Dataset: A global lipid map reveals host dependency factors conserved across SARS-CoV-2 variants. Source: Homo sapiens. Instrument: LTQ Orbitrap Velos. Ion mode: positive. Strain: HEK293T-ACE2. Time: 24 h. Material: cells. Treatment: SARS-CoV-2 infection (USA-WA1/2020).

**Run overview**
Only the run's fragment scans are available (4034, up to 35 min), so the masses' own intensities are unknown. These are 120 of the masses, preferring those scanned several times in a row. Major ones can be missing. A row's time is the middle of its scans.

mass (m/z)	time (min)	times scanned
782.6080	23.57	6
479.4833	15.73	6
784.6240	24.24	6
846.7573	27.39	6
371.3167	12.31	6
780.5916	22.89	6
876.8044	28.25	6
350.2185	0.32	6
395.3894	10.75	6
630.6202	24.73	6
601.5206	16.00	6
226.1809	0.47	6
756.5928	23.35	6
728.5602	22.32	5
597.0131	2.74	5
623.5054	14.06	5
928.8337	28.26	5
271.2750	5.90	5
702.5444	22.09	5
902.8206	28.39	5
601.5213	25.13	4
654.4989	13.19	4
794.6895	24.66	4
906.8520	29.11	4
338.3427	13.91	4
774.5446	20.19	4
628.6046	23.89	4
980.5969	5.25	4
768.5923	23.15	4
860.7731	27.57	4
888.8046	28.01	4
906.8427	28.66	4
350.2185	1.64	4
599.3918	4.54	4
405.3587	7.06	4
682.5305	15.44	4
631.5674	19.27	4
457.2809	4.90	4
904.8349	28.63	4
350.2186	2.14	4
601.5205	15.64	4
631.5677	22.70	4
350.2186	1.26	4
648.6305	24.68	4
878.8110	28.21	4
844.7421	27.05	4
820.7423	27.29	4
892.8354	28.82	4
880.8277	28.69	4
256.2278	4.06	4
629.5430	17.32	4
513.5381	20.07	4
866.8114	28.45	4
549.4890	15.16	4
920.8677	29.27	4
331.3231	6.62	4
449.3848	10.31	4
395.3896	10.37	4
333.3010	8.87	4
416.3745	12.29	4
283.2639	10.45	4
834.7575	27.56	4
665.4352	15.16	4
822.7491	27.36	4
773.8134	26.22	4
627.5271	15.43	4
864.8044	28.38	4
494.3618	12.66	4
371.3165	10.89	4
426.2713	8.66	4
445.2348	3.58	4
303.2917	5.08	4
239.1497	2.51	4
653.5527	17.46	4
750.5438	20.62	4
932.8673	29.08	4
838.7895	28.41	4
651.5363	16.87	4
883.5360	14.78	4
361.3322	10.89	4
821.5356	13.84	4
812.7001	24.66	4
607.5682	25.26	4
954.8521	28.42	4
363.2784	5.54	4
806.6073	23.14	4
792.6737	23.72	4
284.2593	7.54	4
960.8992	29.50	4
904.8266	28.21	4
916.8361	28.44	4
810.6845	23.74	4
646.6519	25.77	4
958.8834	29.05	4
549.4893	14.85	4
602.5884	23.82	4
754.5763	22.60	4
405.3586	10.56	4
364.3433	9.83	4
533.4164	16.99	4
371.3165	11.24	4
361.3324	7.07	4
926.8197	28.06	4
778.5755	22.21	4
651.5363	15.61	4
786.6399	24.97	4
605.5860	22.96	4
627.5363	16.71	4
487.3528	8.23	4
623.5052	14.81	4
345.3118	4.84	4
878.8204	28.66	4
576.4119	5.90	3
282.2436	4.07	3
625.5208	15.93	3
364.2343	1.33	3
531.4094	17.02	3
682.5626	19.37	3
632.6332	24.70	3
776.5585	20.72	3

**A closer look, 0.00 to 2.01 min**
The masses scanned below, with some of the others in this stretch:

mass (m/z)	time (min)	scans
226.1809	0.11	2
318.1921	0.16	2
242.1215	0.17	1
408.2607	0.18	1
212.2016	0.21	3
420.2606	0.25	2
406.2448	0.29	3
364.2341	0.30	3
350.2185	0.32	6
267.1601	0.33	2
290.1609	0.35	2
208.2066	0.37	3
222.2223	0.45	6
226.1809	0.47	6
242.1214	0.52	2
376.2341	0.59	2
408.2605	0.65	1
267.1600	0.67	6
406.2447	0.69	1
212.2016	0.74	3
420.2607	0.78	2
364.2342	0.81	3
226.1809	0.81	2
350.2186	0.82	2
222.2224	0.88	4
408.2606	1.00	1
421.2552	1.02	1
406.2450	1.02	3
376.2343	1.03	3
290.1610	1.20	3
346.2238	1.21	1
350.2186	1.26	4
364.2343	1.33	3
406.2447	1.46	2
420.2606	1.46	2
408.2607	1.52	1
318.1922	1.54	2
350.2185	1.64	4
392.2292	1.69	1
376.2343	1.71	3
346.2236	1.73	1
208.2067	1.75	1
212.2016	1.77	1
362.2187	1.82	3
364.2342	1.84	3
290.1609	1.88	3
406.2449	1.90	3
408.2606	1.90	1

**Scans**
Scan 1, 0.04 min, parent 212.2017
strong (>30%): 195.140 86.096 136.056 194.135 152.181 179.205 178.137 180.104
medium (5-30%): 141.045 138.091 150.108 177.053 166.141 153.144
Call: Tentative composition C13H26NO+. Much of the strong signal is not assigned to this ion.

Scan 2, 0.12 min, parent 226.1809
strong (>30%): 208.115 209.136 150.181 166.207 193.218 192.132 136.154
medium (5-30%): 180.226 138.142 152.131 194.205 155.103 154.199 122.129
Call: Tentative composition C13H24NO2+. Much of the strong signal is not assigned to this ion.

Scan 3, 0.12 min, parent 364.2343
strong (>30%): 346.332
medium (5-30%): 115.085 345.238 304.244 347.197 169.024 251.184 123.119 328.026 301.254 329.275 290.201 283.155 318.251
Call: Unknown.

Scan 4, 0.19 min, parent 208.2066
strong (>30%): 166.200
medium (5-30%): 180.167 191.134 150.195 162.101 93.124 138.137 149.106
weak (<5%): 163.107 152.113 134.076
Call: Tentative composition C14H26N+. Much of the strong signal is not assigned to this ion.

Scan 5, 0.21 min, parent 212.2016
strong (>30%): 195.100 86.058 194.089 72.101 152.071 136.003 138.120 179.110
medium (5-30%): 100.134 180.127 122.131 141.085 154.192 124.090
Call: Tentative composition C13H26NO+. Much of the strong signal is not assigned to this ion.

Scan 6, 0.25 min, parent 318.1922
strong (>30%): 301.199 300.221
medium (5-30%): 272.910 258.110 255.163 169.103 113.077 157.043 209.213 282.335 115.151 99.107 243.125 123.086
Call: No annotation.

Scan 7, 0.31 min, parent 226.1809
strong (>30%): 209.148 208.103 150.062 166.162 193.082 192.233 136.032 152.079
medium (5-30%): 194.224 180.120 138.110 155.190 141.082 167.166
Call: Tentative composition C13H24NO2+. Much of the strong signal is not assigned to this ion.

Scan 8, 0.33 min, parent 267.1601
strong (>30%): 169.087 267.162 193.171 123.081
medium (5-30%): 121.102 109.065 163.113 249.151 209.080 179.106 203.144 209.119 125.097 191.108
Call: Precursor loses H2O to 249.151, CH2O2 + H2O to 203.144, C6H10O4 to 121.102. Peaks explained: 169.087 C9H13O3+, 123.081 C8H11O+, 121.102 C9H13+. Ion C15H23O4+, likely [M+H]+ of C15H22O4; structure open.

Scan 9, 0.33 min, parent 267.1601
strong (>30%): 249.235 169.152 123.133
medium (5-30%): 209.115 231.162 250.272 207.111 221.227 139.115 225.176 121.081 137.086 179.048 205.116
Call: The ion is C15H23O4+. A better scan would help confirm this. Much of the strong signal is not assigned to this ion.

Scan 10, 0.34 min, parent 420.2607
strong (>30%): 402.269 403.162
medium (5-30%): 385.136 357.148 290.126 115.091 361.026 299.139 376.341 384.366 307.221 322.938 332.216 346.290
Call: Unassigned.

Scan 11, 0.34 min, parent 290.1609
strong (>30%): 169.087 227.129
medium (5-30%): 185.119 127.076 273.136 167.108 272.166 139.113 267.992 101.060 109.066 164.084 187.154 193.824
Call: Ion C13H24NO6+, likely [M+NH4]+ of C13H20O6; structure open.
Candidates for C13H20O6 [M+NH4]+, with the chance of each:
  6,8-dioxotridecanedioic acid, O=C(O)CCCCC(=O)CC(=O)CCCCC(=O)O 0.05
  CCC1CC(=O)OC(C)CC(=O)OC(C)CC(=O)O1 0.03
  CC(C)(CC(=O)CC(=O)CC(C)(C)C(=O)O)C(=O)O (in silico) 0.03
  something else 0.89

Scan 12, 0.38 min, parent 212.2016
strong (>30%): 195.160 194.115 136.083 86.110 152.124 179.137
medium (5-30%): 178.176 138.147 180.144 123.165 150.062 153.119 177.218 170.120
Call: Tentative composition C13H26NO+. Much of the strong signal is not assigned to this ion.

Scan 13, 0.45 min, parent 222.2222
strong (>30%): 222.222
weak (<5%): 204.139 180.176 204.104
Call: Precursor loses C3H6 to 180.176. Tentative composition C15H28N+. A better scan would help confirm this.

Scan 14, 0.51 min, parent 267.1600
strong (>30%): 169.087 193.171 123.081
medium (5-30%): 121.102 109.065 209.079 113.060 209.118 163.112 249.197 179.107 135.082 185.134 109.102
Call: Precursor loses C6H10O4 to 121.102. Peaks explained: 209.118 C12H17O3+, 169.087 C9H13O3+, 123.081 C8H11O+, 121.102 C9H13+, 113.060 C6H9O2+, 109.065 C7H9O+. Ion C15H23O4+, likely [M+H]+ of C15H22O4; structure open.

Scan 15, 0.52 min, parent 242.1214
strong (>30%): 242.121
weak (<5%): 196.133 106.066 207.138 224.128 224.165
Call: Tentative composition C12H20NO2S+.

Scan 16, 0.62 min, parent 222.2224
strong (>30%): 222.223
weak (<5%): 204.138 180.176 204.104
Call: Precursor loses C3H6 to 180.176. Tentative composition C15H28N+. A better scan would help confirm this.

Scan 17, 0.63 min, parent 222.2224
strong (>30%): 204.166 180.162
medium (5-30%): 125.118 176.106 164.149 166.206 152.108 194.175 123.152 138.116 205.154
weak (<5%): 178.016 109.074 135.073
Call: Tentative composition C15H28N+. A better scan would help confirm this. Much of the strong signal is not assigned to this ion.

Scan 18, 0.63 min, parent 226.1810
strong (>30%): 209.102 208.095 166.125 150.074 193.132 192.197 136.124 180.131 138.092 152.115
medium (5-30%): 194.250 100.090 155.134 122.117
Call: Tentative composition C13H24NO2+. Much of the strong signal is not assigned to this ion.

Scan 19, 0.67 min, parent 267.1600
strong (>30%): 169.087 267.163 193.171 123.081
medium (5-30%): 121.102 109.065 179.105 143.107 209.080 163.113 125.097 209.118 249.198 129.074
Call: Precursor loses C6H10O4 to 121.102. Peaks explained: 169.087 C9H13O3+, 163.113 C11H15O+, 143.107 C8H15O2+, 123.081 C8H11O+, 121.102 C9H13+, 109.065 C7H9O+. Ion C15H23O4+, likely [M+H]+ of C15H22O4; structure open.

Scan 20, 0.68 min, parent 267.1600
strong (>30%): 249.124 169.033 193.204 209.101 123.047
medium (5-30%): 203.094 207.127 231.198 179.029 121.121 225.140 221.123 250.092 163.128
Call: The ion is C15H23O4+. A better scan would help confirm this. Much of the strong signal is not assigned to this ion.

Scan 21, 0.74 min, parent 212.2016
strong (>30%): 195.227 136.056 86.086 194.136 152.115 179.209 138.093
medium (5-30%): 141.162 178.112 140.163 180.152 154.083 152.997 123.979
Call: Tentative composition C13H26NO+. Much of the strong signal is not assigned to this ion.

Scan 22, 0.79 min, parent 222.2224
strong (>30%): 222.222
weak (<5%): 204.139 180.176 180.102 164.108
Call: Precursor loses C3H6 to 180.176. Tentative composition C15H28N+. A better scan would help confirm this.

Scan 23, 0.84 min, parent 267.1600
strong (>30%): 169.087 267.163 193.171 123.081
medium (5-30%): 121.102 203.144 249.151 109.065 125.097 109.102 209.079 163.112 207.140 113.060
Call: Precursor loses H2O to 249.151, C2H4O2 to 207.140, CH2O2 + H2O to 203.144, C6H10O4 to 121.102. Fragment formulas: 203.144 C14H19O+, 169.087 C9H13O3+, 123.081 C8H11O+, 121.102 C9H13+. Ion C15H23O4+, likely [M+H]+ of C15H22O4; structure open.

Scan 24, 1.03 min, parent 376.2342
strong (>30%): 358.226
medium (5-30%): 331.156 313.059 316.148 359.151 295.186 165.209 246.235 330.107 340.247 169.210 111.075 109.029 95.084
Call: Fragments with one fitting formula: 109.029 C6H5O2+.

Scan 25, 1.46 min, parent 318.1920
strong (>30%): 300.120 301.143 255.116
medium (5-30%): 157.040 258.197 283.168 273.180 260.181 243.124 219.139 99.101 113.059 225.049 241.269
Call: No annotation.

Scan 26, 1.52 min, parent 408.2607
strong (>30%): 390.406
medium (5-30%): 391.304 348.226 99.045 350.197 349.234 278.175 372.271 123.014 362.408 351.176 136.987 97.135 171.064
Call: No confident match or formula.

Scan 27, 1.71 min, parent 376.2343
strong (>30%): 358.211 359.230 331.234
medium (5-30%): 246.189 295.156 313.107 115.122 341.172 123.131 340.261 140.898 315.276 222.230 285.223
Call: No annotation.

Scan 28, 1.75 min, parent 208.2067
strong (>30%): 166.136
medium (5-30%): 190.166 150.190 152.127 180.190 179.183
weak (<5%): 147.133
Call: Tentative composition C14H26N+. Much of the strong signal is not assigned to this ion.

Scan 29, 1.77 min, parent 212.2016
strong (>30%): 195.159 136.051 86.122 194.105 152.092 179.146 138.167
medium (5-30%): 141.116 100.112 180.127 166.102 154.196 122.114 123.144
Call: Tentative composition C13H26NO+. Much of the strong signal is not assigned to this ion.

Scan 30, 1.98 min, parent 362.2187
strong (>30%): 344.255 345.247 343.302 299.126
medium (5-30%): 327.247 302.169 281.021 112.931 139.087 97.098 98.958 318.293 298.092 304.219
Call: Fragments with one fitting formula: 139.087 C7H11N2O+.

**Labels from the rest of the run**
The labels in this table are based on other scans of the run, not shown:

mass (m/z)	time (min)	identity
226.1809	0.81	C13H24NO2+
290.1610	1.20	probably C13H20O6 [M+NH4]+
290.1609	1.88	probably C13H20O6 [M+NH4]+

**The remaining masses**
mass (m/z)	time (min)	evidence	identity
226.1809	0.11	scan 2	tentatively C13H24NO2+ (the spectrum may be mixed)
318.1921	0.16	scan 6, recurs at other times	unassigned (perhaps background, or a peak's tail)
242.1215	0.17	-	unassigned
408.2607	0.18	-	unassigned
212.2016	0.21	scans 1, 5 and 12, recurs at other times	tentatively C13H26NO+ (the spectrum may be mixed) (perhaps background, or a peak's tail)
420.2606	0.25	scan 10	unassigned
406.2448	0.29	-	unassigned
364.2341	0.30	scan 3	unassigned
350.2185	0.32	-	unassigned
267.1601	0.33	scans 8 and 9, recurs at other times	probably C15H22O4 [M+H]+ (perhaps background, or a peak's tail)
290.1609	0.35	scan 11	probably C13H20O6 [M+NH4]+
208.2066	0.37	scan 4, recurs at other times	tentatively C14H26N+ (the spectrum may be mixed) (perhaps background, or a peak's tail)
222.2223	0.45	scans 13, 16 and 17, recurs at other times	tentatively C15H28N+ (perhaps background, or a peak's tail)
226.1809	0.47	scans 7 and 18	tentatively C13H24NO2+ (the spectrum may be mixed)
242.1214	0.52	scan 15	tentatively C12H20NO2S+
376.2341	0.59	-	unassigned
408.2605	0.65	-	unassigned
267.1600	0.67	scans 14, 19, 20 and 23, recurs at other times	probably C15H22O4 [M+H]+ (perhaps background, or a peak's tail)
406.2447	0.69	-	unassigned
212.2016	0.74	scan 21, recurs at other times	tentatively C13H26NO+ (the spectrum may be mixed) (perhaps background, or a peak's tail)
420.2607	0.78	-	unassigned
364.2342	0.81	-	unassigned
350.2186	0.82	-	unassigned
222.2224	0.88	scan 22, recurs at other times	tentatively C15H28N+ (perhaps background, or a peak's tail)
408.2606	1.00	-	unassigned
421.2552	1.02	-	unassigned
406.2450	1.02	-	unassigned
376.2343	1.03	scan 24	unassigned
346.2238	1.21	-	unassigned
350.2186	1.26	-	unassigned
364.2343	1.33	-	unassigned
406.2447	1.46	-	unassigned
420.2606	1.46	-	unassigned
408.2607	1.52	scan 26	unassigned
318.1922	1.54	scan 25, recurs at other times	unassigned (perhaps background, or a peak's tail)
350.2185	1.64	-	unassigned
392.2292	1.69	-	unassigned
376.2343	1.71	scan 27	unassigned
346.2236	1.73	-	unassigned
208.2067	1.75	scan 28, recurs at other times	tentatively C14H26N+ (the spectrum may be mixed) (perhaps background, or a peak's tail)
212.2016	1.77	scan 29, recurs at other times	tentatively C13H26NO+ (the spectrum may be mixed) (perhaps background, or a peak's tail)
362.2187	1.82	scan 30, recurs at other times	unassigned (perhaps background, or a peak's tail)
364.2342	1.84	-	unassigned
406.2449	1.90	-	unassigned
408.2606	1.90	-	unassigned